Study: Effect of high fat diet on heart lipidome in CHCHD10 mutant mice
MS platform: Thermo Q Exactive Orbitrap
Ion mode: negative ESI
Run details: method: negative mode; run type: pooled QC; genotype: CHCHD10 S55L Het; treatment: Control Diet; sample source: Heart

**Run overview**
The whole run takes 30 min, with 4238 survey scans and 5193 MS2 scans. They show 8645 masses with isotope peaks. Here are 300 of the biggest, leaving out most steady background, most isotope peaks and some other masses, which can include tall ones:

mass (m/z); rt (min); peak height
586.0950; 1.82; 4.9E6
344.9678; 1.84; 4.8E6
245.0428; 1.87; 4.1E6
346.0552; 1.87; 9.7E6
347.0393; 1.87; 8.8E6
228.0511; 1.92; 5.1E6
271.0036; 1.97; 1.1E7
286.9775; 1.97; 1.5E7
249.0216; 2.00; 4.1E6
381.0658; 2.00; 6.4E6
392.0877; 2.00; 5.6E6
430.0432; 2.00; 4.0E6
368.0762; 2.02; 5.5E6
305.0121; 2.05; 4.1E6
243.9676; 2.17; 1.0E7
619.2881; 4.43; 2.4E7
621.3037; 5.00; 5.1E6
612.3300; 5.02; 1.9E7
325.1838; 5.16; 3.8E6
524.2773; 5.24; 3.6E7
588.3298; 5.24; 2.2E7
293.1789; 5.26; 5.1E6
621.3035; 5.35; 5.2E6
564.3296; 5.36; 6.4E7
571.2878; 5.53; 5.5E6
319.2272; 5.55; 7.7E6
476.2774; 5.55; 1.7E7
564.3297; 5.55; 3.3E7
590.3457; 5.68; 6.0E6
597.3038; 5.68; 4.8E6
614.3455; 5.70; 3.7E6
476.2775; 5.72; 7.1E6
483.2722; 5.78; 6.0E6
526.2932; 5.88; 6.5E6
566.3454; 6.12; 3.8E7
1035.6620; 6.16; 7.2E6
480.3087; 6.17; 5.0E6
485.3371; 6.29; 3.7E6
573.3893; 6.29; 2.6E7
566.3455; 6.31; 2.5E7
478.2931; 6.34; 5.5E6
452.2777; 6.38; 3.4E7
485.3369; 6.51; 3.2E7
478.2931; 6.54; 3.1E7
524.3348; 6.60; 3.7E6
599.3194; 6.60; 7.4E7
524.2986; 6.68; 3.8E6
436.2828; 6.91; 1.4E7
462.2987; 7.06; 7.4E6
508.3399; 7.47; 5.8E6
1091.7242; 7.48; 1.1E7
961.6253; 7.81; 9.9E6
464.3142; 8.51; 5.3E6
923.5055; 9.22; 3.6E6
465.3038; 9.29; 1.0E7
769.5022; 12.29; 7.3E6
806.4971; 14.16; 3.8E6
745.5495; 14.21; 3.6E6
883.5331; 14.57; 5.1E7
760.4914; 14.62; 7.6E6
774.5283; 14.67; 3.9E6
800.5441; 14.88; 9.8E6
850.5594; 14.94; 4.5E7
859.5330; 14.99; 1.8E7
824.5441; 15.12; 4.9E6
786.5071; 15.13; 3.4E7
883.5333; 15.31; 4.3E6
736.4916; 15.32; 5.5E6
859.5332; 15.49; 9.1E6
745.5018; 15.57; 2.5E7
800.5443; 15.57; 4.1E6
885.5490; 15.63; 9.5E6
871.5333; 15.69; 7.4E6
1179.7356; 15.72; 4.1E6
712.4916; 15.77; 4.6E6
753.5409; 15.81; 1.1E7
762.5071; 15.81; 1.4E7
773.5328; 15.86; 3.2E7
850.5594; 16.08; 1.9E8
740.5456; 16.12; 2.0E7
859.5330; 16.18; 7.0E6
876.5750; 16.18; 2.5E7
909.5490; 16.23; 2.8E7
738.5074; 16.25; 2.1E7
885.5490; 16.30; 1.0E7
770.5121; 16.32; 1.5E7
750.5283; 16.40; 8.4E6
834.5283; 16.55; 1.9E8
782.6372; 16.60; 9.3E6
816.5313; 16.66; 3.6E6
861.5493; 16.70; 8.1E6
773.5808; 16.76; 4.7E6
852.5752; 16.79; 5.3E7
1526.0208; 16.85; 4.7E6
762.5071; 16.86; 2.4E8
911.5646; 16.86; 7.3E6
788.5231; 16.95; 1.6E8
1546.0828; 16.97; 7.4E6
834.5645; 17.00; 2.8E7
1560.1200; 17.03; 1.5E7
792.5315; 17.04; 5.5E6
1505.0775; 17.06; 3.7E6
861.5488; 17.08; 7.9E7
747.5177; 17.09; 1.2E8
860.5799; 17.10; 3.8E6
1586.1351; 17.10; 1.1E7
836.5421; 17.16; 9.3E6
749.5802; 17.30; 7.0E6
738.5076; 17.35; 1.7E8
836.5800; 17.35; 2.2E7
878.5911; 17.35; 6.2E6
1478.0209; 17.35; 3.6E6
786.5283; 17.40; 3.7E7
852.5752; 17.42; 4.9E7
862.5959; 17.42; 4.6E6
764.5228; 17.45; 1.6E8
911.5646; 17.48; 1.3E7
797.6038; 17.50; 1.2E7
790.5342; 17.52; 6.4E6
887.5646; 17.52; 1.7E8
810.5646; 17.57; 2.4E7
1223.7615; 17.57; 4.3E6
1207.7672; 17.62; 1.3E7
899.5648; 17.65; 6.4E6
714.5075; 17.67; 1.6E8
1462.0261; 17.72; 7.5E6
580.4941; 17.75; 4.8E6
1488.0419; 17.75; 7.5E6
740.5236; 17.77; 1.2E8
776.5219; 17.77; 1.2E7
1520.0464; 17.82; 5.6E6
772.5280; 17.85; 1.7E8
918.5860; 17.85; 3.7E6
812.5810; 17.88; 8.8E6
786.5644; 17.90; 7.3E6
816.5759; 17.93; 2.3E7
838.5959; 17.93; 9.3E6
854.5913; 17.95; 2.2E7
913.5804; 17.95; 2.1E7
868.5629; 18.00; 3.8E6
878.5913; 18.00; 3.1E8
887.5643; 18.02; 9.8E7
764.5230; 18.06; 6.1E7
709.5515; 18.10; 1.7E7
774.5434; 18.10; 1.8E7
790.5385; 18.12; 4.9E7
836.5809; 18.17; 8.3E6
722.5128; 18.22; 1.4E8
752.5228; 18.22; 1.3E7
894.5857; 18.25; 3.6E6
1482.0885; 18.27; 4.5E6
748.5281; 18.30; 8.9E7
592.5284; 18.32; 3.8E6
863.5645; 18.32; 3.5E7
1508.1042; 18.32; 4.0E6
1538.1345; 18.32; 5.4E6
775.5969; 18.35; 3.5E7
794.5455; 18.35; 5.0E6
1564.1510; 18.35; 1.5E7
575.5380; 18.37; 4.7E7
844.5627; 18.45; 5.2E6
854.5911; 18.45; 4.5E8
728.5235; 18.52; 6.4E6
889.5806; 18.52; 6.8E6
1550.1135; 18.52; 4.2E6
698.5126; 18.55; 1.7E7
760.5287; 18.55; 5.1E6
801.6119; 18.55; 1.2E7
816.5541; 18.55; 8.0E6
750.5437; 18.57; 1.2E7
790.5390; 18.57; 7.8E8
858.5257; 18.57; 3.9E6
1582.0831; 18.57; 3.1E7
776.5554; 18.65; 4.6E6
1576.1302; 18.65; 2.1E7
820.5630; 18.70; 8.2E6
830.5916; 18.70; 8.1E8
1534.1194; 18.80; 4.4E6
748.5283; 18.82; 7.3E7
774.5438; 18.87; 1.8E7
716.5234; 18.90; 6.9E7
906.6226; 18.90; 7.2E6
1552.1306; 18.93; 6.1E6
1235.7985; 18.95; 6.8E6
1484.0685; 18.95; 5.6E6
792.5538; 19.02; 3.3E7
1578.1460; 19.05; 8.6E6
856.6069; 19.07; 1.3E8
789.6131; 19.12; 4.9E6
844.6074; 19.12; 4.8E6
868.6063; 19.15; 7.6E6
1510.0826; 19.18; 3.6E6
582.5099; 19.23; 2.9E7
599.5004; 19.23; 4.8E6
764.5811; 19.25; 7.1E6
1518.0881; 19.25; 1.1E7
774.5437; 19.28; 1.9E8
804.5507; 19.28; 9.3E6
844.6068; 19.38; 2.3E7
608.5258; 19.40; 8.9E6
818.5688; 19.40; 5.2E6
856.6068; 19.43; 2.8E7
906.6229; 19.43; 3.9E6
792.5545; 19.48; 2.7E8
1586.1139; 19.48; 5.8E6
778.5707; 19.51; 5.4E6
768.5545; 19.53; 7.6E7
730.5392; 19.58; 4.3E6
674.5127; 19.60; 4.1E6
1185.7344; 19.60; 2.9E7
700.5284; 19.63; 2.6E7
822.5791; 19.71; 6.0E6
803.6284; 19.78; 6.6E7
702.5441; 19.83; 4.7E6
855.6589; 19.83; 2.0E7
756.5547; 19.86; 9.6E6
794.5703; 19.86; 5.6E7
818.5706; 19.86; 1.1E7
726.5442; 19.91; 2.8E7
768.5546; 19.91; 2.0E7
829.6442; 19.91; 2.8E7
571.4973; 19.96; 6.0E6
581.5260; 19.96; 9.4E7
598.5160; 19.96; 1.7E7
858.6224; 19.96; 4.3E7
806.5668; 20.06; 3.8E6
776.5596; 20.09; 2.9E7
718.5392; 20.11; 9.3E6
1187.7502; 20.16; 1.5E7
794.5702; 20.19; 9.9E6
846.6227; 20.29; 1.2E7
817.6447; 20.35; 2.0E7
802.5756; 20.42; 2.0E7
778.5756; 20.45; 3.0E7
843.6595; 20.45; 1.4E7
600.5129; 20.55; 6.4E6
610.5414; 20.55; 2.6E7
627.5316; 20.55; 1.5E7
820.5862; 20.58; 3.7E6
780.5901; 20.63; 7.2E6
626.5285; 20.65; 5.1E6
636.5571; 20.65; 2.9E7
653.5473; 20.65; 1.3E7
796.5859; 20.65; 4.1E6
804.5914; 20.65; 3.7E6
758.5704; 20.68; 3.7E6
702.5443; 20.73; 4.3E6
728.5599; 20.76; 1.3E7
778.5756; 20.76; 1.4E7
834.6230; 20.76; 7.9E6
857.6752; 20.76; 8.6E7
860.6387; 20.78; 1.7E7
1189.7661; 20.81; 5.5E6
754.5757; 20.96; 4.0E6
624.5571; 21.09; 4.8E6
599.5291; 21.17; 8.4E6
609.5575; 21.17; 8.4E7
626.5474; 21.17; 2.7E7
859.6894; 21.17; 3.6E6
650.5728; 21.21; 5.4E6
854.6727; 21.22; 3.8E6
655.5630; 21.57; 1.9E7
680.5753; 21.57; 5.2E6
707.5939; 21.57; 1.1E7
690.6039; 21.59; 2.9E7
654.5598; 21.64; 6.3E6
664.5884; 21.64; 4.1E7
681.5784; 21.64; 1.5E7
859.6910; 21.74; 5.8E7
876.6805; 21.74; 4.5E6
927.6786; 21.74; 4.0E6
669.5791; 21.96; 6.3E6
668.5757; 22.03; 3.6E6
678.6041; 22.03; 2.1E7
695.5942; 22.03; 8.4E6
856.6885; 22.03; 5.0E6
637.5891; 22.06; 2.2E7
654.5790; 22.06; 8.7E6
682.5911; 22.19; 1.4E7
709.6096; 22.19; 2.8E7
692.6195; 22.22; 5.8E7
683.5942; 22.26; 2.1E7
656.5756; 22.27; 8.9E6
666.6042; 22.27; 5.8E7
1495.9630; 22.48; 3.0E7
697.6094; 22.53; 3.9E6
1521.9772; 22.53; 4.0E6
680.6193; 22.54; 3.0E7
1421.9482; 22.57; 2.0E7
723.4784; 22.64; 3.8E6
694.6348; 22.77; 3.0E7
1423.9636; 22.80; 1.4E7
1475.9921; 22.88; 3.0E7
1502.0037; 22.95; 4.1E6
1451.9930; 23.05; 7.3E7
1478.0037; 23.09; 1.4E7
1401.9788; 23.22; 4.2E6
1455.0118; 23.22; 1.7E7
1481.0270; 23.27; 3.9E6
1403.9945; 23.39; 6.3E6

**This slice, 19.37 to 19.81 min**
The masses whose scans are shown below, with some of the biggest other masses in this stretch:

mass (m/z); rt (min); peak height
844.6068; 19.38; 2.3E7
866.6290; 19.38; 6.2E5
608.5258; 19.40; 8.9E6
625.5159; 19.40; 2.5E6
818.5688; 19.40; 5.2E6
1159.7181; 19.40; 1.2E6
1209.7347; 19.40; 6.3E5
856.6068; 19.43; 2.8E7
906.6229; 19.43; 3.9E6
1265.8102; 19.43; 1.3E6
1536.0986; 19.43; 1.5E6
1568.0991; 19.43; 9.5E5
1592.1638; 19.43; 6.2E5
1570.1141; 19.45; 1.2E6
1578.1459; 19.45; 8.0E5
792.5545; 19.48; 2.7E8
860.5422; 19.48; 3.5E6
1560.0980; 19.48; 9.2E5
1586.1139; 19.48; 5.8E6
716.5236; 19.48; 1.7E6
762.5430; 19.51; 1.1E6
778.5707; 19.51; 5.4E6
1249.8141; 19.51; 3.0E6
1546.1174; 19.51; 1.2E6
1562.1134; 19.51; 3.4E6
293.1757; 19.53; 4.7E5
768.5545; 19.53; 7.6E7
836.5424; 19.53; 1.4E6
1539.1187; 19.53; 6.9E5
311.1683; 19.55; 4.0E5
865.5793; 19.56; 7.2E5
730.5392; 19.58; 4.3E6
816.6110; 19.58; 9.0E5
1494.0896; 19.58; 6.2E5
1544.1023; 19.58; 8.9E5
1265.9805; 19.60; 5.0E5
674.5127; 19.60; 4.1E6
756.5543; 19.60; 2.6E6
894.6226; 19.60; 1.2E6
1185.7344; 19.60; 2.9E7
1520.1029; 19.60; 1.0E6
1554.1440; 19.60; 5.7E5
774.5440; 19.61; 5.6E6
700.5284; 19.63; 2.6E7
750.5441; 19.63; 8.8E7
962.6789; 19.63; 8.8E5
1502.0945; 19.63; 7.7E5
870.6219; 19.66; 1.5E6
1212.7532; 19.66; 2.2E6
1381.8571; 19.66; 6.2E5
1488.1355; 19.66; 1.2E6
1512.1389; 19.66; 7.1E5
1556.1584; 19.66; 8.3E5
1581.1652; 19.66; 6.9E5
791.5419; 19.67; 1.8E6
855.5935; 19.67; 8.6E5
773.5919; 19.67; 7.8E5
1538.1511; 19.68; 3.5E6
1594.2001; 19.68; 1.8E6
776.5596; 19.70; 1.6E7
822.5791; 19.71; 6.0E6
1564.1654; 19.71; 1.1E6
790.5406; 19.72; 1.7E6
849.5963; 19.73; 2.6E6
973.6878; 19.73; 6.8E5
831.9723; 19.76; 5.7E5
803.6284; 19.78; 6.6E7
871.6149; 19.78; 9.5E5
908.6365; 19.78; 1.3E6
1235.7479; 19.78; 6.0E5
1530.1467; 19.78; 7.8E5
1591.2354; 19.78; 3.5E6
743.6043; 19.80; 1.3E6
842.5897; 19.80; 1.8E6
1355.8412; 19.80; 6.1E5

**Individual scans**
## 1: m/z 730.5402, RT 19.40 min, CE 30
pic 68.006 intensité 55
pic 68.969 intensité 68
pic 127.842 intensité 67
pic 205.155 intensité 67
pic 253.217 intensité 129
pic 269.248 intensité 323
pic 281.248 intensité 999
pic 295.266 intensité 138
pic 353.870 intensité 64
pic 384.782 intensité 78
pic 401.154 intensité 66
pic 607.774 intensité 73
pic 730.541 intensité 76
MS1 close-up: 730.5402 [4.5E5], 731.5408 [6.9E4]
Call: Tentative composition C40H77NO8P-. (p = 0.85). Class: Glycerophospholipids.
Peak assignments:
  730.541 = C40H77NO8P- (precursor)
  281.248 = C18H33O2-
  269.248 = C17H33O2-
  253.217 = C16H29O2-

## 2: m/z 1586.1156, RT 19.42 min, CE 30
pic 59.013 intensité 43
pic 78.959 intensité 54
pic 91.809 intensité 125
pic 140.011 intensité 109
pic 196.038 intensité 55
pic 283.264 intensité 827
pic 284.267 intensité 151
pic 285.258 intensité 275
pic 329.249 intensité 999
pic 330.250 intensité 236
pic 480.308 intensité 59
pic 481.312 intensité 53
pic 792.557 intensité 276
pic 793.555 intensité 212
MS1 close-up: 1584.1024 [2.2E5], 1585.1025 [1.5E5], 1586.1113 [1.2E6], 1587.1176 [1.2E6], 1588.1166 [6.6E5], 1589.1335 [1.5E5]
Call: Lipid PE 40:5 (C45H80NO8P, [2M-H]-); chains and positions are not fixed. Another ion of the same compound would help confirm this. (p = 0.92).
Peak assignments:
  285.258 = C21H33-
  283.264 = C18H35O2-
  196.038 = C5H11NO5P-
  140.011 = C2H7NO4P-
  78.959 = O3P-
  59.013 = C2H3O2-

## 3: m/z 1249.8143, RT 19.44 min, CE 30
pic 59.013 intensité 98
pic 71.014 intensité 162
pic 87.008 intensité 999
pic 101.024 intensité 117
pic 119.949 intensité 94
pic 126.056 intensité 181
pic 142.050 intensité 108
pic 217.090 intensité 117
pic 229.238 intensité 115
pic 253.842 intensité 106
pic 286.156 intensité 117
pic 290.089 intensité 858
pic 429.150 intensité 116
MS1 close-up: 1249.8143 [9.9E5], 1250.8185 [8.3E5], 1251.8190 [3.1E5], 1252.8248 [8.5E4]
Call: Tentative composition C64H117N2O21-. (p = 0.72). Class: Sphingolipids.
Structure candidates for C64H118N2O21 [M-H]-, most likely first:
  GM3 d18:1/23:0, CCCCCCCCCCCCCC=CC(O)C(COC1OC(CO)C(OC2OC(CO)C(O)C(OC3(C(=O)O)CC(O)C(NC(C)=O)C(C(O)C(O)CO)O3)C2O)C(O)C1O)NC(=O)CCCCCCCCCCCCCCCCCCCCCC: 39%
  GM3 d20:1/21:0, CCCCCCCCCCCCCCCC=CC(O)C(COC1OC(CO)C(OC2OC(CO)C(O)C(OC3(C(=O)O)CC(O)C(NC(C)=O)C(C(O)C(O)CO)O3)C2O)C(O)C1O)NC(=O)CCCCCCCCCCCCCCCCCCCC: 19%
  other: 42%
Peak assignments:
  290.089 = C11H16NO8-
  286.156 = C18H22O3-•
  217.090 = C16H11N-•
  126.056 = C6H8NO2-
  101.024 = C4H5O3-
  87.008 = C3H3O3-
  71.014 = C3H3O2-
  59.013 = C2H3O2-

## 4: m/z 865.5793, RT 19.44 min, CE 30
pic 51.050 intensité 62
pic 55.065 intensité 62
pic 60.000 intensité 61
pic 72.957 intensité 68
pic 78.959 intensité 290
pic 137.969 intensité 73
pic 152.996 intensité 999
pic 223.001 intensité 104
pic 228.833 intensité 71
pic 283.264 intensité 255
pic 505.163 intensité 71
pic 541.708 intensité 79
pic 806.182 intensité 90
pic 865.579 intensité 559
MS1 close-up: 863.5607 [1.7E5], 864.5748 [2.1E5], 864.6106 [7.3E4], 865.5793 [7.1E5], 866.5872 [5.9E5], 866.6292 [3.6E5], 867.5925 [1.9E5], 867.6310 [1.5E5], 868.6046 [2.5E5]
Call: Tentative composition C45H86O13P-. (p = 0.87). Class: Glycerophospholipids.
Peak assignments:
  865.579 = C45H86O13P- (precursor)
  283.264 = C18H35O2-
  223.001 = C6H8O7P-
  152.996 = C3H6O5P-
  78.959 = O3P-

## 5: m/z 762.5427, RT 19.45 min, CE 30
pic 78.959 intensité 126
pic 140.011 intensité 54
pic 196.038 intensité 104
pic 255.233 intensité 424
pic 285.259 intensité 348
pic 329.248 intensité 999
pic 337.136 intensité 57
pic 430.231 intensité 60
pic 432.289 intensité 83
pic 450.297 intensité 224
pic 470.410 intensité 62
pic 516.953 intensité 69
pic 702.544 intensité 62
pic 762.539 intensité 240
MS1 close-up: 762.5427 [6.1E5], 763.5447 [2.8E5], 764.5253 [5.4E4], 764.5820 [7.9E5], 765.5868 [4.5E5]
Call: C44H77NO7P-; most likely C44H78NO7P as [M-H]-. No structure assigned. (p = 0.92). Class: Glycerophospholipids.
Peak assignments:
  762.539 = C44H77NO7P- (precursor)
  432.289 = C22H43NO5P-
  329.248 = C22H33O2-
  285.259 = C21H33-
  255.233 = C16H31O2-
  196.038 = C5H11NO5P-
  140.011 = C2H7NO4P-
  78.959 = O3P-

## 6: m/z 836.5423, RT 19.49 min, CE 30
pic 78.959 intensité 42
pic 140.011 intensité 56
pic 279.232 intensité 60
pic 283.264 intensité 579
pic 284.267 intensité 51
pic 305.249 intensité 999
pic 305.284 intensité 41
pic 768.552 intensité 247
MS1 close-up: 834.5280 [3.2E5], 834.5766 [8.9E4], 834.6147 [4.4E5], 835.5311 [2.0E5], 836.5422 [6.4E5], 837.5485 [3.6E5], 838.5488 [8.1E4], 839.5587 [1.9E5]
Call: Ion formula C44H80NNaO10P-; adduct and structure open. (p = 0.97). Class: Glycerophospholipids. Another ion of the same compound would help confirm this.
Peak assignments:
  305.249 = C20H33O2-
  283.264 = C18H35O2-
  279.232 = C18H31O2-
  78.959 = O3P-

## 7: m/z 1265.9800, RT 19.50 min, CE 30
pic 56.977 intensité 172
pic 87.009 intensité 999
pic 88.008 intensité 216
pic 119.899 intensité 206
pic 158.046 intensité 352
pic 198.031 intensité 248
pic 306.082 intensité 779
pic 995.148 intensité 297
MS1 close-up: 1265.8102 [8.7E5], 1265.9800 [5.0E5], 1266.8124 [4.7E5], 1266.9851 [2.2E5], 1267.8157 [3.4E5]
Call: No annotation. The spectrum may be mixed.

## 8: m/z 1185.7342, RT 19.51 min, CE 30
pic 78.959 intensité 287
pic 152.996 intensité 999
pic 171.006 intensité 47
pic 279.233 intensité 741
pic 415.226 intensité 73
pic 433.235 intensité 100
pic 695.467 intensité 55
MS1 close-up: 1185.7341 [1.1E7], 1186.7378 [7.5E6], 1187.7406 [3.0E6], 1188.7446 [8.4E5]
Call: C63H111O16P2-; most likely C63H112O16P2 as [M-H]-. No structure assigned. (p = 0.74). Class: Glycerophospholipids.
Structure candidates for C63H112O16P2 [M-H]-, most likely first:
  CCCCCC=CCC=CCCCCCCCC(=O)OCC(O)COP(=O)(O)OCC(O)COP(=O)(O)OCC(COC(=O)CCCCCCCC=CCC=CCCCCC)OC(=O)CCCCCCCC=CCC=CCCCCC: 43%
  1,2,2'-trilinoleoyl-,1'-monolysocardiolipin, CCCCCC=CCC=CCCCCCCCC(=O)OCC(COP(=O)(O)OCC(O)COP(=O)(O)OCC(CO)OC(=O)CCCCCCCC=CCC=CCCCCC)OC(=O)CCCCCCCC=CCC=CCCCCC: 15%
  other: 42%
Peak assignments:
  695.467 = C39H68O8P-
  433.235 = C21H38O7P-
  415.226 = C21H36O6P-
  279.233 = C18H31O2-
  171.006 = C3H8O6P-
  152.996 = C3H6O5P-
  78.959 = O3P-

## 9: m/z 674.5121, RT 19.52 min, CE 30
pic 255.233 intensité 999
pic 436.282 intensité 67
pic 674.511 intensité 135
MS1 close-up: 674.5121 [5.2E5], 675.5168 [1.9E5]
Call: Ion formula C37H73NO7P-; adduct and structure open. (p = 0.95). Class: Glycerophospholipids.
Peak assignments:
  674.511 = C37H73NO7P- (precursor)
  436.282 = C21H43NO6P-
  255.233 = C16H31O2-

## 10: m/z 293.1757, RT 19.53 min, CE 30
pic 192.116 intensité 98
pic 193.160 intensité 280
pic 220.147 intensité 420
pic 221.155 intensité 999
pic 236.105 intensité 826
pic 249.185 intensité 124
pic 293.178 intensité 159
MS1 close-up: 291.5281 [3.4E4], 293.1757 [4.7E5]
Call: [M-H]- of C17H26O4; probably CC(C)(C)C1=CC(O)(CCC(=O)O)C=C(C(C)(C)C)C1=O or a near isomer. (p = 0.83). Class: Prenol lipids.
Structure candidates for C17H26O4 [M-H]-, most likely first:
  CC(C)(C)C1=CC(O)(CCC(=O)O)C=C(C(C)(C)C)C1=O: 46%
  other: 54%
Peak assignments:
  293.178 = C17H25O4- (precursor)
  249.185 = C16H25O2- (loss of CO2)
  236.105 = C13H16O4-•
  221.155 = C14H21O2- (loss of C3H4O2)
  220.147 = C14H20O2-•
  193.160 = C13H21O-

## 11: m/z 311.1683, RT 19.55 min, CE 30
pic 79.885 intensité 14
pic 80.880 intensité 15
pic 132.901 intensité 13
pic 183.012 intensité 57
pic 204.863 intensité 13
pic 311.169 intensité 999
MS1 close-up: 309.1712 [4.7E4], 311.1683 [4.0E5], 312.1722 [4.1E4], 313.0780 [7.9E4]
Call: Tentative composition C17H27O3S-. (p = 0.64).
Peak assignments:
  311.169 = C17H27O3S- (precursor)
  183.012 = C8H7O3S-

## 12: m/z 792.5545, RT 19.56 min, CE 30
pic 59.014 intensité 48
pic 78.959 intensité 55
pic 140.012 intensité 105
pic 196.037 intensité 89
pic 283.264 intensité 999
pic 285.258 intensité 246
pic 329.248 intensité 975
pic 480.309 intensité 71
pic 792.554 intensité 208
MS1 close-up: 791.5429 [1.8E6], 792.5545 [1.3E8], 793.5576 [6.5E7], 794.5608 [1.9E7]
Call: Elutes with scan 2, and the two masses fit one molecule, C45H80NO8P, as [2M-H]- there and [M-H]- here. phosphatidylethanolamine; PE 18:0_22:5; C45H80NO8P; [M-H]-. Chain lengths come from the fragments; sn-positions and double-bond positions are open.
Peak assignments:
  792.554 = C45H79NO8P- (precursor)
  480.309 = C23H47NO7P-
  329.248 = C22H33O2-
  285.258 = C21H33-
  283.264 = C18H35O2-
  196.037 = C5H11NO5P-
  140.012 = C2H7NO4P-
  78.959 = O3P-
  59.014 = C2H3O2-

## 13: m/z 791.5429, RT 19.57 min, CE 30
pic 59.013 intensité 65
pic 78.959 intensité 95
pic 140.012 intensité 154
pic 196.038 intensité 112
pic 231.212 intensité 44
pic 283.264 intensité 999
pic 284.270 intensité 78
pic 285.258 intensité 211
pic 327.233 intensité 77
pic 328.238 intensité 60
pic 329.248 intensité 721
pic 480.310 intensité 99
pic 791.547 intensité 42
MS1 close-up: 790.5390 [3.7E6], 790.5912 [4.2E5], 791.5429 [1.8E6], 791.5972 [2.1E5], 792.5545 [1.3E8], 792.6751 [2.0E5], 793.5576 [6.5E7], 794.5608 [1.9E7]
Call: Lipid PE 40:6 (C45H78NO8P, [M-H]-); chains and positions are not fixed. What was isolated is the M+1 isotope of that ion. (p = 0.91)

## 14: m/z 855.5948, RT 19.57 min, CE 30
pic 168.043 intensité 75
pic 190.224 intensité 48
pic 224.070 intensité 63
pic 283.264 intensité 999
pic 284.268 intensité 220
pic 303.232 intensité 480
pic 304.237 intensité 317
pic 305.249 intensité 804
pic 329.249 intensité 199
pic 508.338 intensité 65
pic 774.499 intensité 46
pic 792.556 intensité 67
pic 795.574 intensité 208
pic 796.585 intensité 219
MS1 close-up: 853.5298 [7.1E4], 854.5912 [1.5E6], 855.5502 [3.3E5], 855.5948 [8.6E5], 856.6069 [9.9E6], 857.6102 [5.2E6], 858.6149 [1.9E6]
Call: Lipid PC 38:4 (C46H84NO8P, [M+HCOO]-); chains and positions are not fixed. What was isolated is the M+1 isotope of that ion. (p = 0.91)

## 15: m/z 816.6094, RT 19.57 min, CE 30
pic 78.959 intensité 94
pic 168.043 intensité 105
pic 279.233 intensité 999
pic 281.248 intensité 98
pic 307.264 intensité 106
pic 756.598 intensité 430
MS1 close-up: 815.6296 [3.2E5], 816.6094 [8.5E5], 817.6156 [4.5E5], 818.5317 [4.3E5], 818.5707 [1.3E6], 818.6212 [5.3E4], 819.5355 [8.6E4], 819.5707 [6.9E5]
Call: C45H87NO9P-; most likely C44H86NO7P as [M+HCOO]-. No structure assigned. (p = 0.95). Class: Glycerophospholipids.
Peak assignments:
  307.264 = C20H35O2-
  281.248 = C18H33O2-
  279.233 = C18H31O2-
  168.043 = C4H11NO4P-
  78.959 = O3P-

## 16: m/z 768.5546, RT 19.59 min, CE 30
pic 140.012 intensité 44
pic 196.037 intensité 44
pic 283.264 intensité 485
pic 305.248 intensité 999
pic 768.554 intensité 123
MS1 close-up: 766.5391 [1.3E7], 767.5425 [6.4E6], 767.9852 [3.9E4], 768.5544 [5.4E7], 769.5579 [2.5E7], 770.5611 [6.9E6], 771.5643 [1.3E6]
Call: [M-H]- of PE 18:0_20:3, C43H80NO8P (rule-based lipid annotation). Double-bond positions are not determined.
Peak assignments:
  768.554 = C43H79NO8P- (precursor)
  305.248 = C20H33O2-
  283.264 = C18H35O2-
  196.037 = C5H11NO5P-
  140.012 = C2H7NO4P-

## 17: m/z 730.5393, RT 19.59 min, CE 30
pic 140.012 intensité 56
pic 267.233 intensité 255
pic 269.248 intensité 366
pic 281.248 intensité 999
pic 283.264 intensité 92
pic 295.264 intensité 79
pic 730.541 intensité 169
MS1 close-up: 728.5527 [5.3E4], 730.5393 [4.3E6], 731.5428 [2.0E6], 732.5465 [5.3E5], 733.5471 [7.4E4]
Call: Fragments are those of a phosphatidylethanolamine. Mass fits PE 17:0_18:1, C40H78NO8P, as [M-H]-. Chain lengths come from the fragments; sn-positions and double-bond positions are open.
Peak assignments:
  730.541 = C40H77NO8P- (precursor)
  295.264 = C19H35O2-
  283.264 = C18H35O2-
  281.248 = C18H33O2-
  269.248 = C17H33O2-
  267.233 = C17H31O2-
  140.012 = C2H7NO4P-

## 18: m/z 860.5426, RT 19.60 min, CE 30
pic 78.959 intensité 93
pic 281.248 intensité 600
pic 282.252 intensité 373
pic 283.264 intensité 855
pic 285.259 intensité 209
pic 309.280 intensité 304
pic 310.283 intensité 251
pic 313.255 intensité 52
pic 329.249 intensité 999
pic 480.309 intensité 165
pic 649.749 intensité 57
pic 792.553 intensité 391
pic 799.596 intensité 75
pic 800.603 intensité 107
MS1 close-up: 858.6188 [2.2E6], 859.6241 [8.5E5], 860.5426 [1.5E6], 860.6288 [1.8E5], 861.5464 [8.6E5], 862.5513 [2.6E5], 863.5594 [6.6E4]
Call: Appears at about the same time as scan 2, and the two masses fit one molecule, C45H80NO8P, as [2M-H]- there and [M-H+HCOONa]- here. Lipid PE 40:5 (C45H80NO8P, [M-H+HCOONa]-); chains and positions are not fixed. Another ion of the same compound would help confirm this. (p = 0.93).
Peak assignments:
  329.249 = C22H33O2-
  309.280 = C20H37O2-
  285.259 = C21H33-
  283.264 = C18H35O2-
  281.248 = C18H33O2-
  78.959 = O3P-

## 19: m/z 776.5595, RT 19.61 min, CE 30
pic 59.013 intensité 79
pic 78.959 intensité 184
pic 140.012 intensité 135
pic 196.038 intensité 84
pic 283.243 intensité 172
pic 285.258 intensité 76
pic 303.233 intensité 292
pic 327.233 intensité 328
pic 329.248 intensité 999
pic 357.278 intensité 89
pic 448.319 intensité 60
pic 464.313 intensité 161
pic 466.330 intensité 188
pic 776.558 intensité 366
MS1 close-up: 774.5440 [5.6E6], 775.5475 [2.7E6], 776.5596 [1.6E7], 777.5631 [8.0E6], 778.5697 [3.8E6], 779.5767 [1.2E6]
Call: C45H79NO7P-; most likely C45H80NO7P as [M-H]-. No structure assigned. (p = 0.91). Class: Glycerophospholipids.
Peak assignments:
  776.558 = C45H79NO7P- (precursor)
  466.330 = C23H49NO6P-
  464.313 = C23H47NO6P-
  448.319 = C23H47NO5P-
  329.248 = C22H33O2-
  327.233 = C22H31O2-
  303.233 = C20H31O2-
  285.258 = C21H33-
  283.243 = C21H31-
  196.038 = C5H11NO5P-
  140.012 = C2H7NO4P-
  78.959 = O3P-
  59.013 = C2H3O2-

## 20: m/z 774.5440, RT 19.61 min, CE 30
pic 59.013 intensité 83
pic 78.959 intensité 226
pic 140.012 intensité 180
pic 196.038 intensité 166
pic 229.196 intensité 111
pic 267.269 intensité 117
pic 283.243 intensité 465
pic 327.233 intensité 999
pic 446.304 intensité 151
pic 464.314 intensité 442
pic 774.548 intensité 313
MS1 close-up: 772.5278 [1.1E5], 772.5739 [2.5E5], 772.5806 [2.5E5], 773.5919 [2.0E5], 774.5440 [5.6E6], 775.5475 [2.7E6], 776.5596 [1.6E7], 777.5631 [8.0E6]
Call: Tentatively the lipid PE O-40:7 (C45H78NO7P, [M-H]-). (p = 0.58).
Peak assignments:
  774.548 = C45H77NO7P- (precursor)
  464.314 = C23H47NO6P-
  446.304 = C23H45NO5P-
  327.233 = C22H31O2-
  283.243 = C21H31-
  267.269 = C18H35O-
  229.196 = C17H25-
  196.038 = C5H11NO5P-
  140.012 = C2H7NO4P-
  78.959 = O3P-
  59.013 = C2H3O2-

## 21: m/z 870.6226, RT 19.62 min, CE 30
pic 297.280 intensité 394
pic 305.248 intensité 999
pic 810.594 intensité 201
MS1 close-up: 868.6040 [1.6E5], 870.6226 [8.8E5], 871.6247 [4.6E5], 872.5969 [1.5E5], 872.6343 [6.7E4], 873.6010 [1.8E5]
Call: C48H89NO10P-; most likely C47H88NO8P as [M+HCOO]-. No structure assigned. (p = 0.98). Class: Glycerophospholipids.
Peak assignments:
  305.248 = C20H33O2-
  297.280 = C19H37O2-

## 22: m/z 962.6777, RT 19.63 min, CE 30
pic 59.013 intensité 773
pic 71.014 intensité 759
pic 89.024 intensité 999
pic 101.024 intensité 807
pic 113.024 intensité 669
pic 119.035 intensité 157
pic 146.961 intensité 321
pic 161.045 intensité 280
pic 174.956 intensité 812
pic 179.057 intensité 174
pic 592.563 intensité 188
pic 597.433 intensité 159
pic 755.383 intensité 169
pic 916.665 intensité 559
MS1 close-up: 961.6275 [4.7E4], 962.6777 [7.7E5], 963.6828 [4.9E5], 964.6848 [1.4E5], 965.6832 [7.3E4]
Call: C51H96NO15-; most likely C50H95NO13 as [M+HCOO]-. No structure assigned. (p = 0.91). Class: Sphingolipids.
Peak assignments:
  179.057 = C6H11O6-
  161.045 = C6H9O5-
  119.035 = C4H7O4-
  113.024 = C5H5O3-
  101.024 = C4H5O3-
  89.024 = C3H5O3-
  71.014 = C3H3O2-
  59.013 = C2H3O2-

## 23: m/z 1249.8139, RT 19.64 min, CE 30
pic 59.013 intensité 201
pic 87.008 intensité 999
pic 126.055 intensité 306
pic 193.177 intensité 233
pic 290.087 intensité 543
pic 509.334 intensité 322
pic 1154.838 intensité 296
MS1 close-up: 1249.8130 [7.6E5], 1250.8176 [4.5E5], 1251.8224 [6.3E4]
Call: Tentatively GM3 d18:1/23:0, CCCCCCCCCCCCCC=CC(O)C(COC1OC(CO)C(OC2OC(CO)C(O)C(OC3(C(=O)O)CC(O)C(NC(C)=O)C(C(O)C(O)CO)O3)C2O)C(O)C1O)NC(=O)CCCCCCCCCCCCCCCCCCCCCC or a related isomer (C64H118N2O21, [M-H]-). (p = 0.51). Class: Sphingolipids.
Structure candidates for C64H118N2O21 [M-H]-, most likely first:
  GM3 d18:1/23:0, CCCCCCCCCCCCCC=CC(O)C(COC1OC(CO)C(OC2OC(CO)C(O)C(OC3(C(=O)O)CC(O)C(NC(C)=O)C(C(O)C(O)CO)O3)C2O)C(O)C1O)NC(=O)CCCCCCCCCCCCCCCCCCCCCC: 42%
  GM3 d20:1/21:0, CCCCCCCCCCCCCCCC=CC(O)C(COC1OC(CO)C(OC2OC(CO)C(O)C(OC3(C(=O)O)CC(O)C(NC(C)=O)C(C(O)C(O)CO)O3)C2O)C(O)C1O)NC(=O)CCCCCCCCCCCCCCCCCCCC: 15%
  CCCCCCCCCCCCCCC=CCCCCCCCCCCC(=O)NC(COC1OC(CO)C(OC2OC(CO)C(O)C(OC3(C(=O)O)CC(O)C(NC(C)=O)C(C(O)C(O)CO)O3)C2O)C(O)C1O)C(O)CCCCCCCCCCC: 3%
  other: 40%
Peak assignments:
  509.334 = C25H49O10-
  290.087 = C11H16NO8-
  126.055 = C6H8NO2-
  87.008 = C3H3O3-
  59.013 = C2H3O2-

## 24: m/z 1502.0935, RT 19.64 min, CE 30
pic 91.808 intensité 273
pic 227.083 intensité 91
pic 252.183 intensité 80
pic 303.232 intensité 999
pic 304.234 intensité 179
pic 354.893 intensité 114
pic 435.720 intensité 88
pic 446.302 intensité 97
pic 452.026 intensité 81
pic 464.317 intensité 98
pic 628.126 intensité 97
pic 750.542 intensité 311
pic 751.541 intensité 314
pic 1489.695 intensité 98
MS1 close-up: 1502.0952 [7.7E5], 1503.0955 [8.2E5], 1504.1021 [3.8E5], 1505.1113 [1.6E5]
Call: Ion formula C86H155N2O14P2-; adduct and structure open. Another ion of the same compound would help confirm this.

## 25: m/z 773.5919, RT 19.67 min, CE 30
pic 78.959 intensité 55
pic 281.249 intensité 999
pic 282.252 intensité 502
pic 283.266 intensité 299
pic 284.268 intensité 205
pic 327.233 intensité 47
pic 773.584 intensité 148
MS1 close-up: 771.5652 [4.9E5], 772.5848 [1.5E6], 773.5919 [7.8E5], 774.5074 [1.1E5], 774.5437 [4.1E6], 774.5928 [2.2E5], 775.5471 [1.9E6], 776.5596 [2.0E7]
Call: Tentative composition C43H83NO8P-. What was isolated is the M+1 isotope of that ion.

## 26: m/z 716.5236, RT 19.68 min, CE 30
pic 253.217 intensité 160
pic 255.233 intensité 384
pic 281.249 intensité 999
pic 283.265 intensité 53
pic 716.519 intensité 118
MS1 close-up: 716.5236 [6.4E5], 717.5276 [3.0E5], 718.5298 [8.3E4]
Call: Tentatively the lipid PE 34:1 (C39H76NO8P, [M-H]-). (p = 0.53).
Peak assignments:
  716.519 = C39H75NO8P- (precursor)
  281.249 = C18H33O2-
  255.233 = C16H31O2-
  253.217 = C16H29O2-

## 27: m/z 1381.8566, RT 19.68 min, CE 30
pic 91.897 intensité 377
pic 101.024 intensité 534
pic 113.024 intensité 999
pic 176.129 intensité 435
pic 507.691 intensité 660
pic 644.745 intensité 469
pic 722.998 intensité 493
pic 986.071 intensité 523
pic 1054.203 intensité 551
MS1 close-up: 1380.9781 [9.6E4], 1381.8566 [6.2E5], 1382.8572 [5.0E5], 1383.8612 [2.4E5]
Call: C69H125N2O25-; most likely C68H124N2O23 as [M+HCOO]-. No structure assigned. Much of the strong signal is not assigned to this ion.

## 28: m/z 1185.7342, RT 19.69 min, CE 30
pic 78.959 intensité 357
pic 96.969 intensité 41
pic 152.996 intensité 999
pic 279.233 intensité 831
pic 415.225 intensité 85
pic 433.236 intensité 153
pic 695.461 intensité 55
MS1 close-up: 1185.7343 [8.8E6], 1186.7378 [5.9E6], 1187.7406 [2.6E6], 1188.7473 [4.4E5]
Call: C63H111O16P2-; most likely C63H112O16P2 as [M-H]-. No structure assigned. (p = 0.74). Class: Glycerophospholipids.
Structure candidates for C63H112O16P2 [M-H]-, most likely first:
  CCCCCC=CCC=CCCCCCCCC(=O)OCC(O)COP(=O)(O)OCC(O)COP(=O)(O)OCC(COC(=O)CCCCCCCC=CCC=CCCCCC)OC(=O)CCCCCCCC=CCC=CCCCCC: 43%
  1,2,2'-trilinoleoyl-,1'-monolysocardiolipin, CCCCCC=CCC=CCCCCCCCC(=O)OCC(COP(=O)(O)OCC(O)COP(=O)(O)OCC(CO)OC(=O)CCCCCCCC=CCC=CCCCCC)OC(=O)CCCCCCCC=CCC=CCCCCC: 15%
  other: 42%
Peak assignments:
  695.461 = C32H73O11P2-
  433.236 = C21H38O7P-
  415.225 = C21H36O6P-
  279.233 = C18H31O2-
  152.996 = C3H6O5P-
  96.969 = H2O4P-
  78.959 = O3P-

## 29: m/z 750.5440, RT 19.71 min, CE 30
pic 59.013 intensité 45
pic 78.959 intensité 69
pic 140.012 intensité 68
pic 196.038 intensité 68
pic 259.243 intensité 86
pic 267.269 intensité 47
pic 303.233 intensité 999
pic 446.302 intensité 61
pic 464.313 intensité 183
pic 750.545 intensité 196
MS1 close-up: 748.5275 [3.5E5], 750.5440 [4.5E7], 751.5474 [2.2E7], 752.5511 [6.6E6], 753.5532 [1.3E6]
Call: Ion formula C43H77NO7P-; adduct and structure open. (p = 1.00). Class: Glycerophospholipids.
Peak assignments:
  750.545 = C43H77NO7P- (precursor)
  464.313 = C23H47NO6P-
  303.233 = C20H31O2-
  267.269 = C18H35O-
  259.243 = C19H31-
  196.038 = C5H11NO5P-
  140.012 = C2H7NO4P-
  78.959 = O3P-
  59.013 = C2H3O2-

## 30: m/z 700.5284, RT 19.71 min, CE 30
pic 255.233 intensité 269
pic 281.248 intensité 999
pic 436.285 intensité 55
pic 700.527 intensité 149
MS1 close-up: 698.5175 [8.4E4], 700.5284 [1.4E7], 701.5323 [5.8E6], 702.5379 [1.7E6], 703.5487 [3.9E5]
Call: Ion formula C39H75NO7P-; adduct and structure open. (p = 1.00). Class: Glycerophospholipids.
Peak assignments:
  700.527 = C39H75NO7P- (precursor)
  281.248 = C18H33O2-
  255.233 = C16H31O2-

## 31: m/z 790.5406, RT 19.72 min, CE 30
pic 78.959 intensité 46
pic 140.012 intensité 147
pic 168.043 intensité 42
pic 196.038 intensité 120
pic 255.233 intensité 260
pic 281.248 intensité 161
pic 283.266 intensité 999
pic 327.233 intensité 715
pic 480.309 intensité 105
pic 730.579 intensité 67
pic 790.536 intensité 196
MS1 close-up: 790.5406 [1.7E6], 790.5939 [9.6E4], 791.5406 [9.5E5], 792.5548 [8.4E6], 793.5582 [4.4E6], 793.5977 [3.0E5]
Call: Ion formula C45H77NO8P-; adduct and structure open. (p = 1.00). Class: Glycerophospholipids.
Peak assignments:
  790.536 = C45H77NO8P- (precursor)
  480.309 = C23H47NO7P-
  327.233 = C22H31O2-
  281.248 = C18H33O2-
  255.233 = C16H31O2-
  196.038 = C5H11NO5P-
  168.043 = C4H11NO4P-
  140.012 = C2H7NO4P-
  78.959 = O3P-

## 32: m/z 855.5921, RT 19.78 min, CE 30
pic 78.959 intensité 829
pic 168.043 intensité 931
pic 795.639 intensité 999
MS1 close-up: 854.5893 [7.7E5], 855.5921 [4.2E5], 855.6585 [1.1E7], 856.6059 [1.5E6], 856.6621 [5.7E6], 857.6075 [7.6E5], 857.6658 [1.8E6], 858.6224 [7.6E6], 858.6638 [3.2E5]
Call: Tentative composition C47H85NO10P-. What was isolated is the M+1 isotope of that ion. (p = 0.82) The spectrum may be mixed.

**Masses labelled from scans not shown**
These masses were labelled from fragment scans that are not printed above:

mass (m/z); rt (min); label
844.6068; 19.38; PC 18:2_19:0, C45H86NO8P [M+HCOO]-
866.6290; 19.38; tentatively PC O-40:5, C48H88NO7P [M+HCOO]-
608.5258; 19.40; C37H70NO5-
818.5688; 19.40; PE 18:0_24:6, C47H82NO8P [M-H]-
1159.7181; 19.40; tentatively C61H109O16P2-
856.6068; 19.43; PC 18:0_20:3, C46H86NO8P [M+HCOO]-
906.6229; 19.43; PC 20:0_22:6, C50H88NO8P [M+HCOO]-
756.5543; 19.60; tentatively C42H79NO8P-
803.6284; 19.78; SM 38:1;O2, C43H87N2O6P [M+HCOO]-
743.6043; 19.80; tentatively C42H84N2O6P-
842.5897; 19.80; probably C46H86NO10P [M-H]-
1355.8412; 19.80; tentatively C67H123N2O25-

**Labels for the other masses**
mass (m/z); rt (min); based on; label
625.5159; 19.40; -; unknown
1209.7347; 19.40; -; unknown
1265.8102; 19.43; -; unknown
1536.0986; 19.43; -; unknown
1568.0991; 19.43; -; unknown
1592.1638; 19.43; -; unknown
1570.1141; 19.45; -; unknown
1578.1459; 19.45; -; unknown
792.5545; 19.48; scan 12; PE 18:0_22:5, C45H80NO8P [M-H]-
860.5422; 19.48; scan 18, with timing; probably [M-H+HCOONa]- of the molecule that gives 792.5545 (PE 18:0_22:5)
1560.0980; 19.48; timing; probably [2M+Na-2H]- of the molecule that gives 768.5545 (PE 18:0_20:3)
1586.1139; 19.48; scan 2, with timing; probably [2M-H]- of the molecule that gives 792.5545 (PE 18:0_22:5)
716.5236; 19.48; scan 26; tentatively PE 34:1, C39H76NO8P [M-H]-
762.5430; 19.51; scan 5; probably C44H78NO7P [M-H]-
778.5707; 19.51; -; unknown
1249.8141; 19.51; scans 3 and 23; tentatively GM3 d18:1/23:0 or an isomer, C64H118N2O21 [M-H]-
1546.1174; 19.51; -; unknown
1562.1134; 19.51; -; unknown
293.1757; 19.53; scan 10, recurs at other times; likely CC(C)(C)C1=CC(O)(CCC(=O)O)C=C(C(C)(C)C)C1=O or an isomer, C17H26O4 [M-H]-, usually a lab contaminant (perhaps background, or a peak's tail)
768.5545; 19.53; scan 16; PE 18:0_20:3, C43H80NO8P [M-H]-
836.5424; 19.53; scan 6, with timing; probably [M-H+HCOONa]- of the molecule that gives 768.5545 (PE 18:0_20:3)
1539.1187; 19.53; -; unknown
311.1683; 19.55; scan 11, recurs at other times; tentatively C17H27O3S- (perhaps background, or a peak's tail)
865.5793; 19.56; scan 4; tentatively C45H86O13P-
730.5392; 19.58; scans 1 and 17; PE 17:0_18:1, C40H78NO8P [M-H]-
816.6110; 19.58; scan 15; probably C44H86NO7P [M+HCOO]-
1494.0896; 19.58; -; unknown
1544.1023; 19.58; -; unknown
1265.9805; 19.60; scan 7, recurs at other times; unknown (perhaps background, or a peak's tail)
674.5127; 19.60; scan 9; C37H73NO7P-
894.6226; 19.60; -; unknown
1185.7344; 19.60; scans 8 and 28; probably C63H112O16P2 [M-H]-
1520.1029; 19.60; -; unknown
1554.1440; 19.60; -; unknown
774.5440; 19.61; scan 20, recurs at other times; tentatively PE O-40:7, C45H78NO7P [M-H]- (perhaps background, or a peak's tail)
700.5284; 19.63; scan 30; C39H75NO7P-
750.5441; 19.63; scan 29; C43H77NO7P-
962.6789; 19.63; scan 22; probably C50H95NO13 [M+HCOO]-
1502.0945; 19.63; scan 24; probably C86H155N2O14P2-
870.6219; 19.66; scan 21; probably C47H88NO8P [M+HCOO]-
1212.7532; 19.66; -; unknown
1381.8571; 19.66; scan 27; probably C68H124N2O23 [M+HCOO]- (the spectrum may be mixed)
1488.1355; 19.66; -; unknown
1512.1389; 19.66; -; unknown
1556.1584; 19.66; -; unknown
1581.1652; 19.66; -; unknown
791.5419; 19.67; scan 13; perhaps an isotope peak of C45H77NO8P-
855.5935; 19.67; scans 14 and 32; perhaps an isotope peak of C47H85NO10P-
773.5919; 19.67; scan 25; perhaps an isotope peak of C43H83NO8P-
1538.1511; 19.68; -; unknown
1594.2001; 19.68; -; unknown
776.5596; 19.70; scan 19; probably C45H80NO7P [M-H]-
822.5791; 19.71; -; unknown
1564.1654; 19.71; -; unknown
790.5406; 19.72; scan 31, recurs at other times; C45H77NO8P- (perhaps background, or a peak's tail)
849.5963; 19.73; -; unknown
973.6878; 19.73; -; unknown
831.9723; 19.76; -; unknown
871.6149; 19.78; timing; probably [M+HCOO+HCOONa]- of the molecule that gives 803.6284 (SM 38:1;O2)
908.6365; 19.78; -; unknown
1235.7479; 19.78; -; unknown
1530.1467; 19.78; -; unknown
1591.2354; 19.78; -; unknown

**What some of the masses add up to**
- At 19.48 min, 3 masses probably come from one molecule, PE 18:0_22:5 (C45H80NO8P): 792.5545 [M-H]-, 860.5422 [M-H+HCOONa]- and 1586.1139 [2M-H]-.
- At 19.53 min, 3 masses probably come from one molecule, PE 18:0_20:3 (C43H80NO8P): 768.5545 [M-H]-, 836.5424 [M-H+HCOONa]- and 1560.0980 [2M+Na-2H]-.
- At 19.78 min, 2 masses probably come from one molecule, SM 38:1;O2 (C43H87N2O6P): 803.6284 [M+HCOO]- and 871.6149 [M+HCOO+HCOONa]-.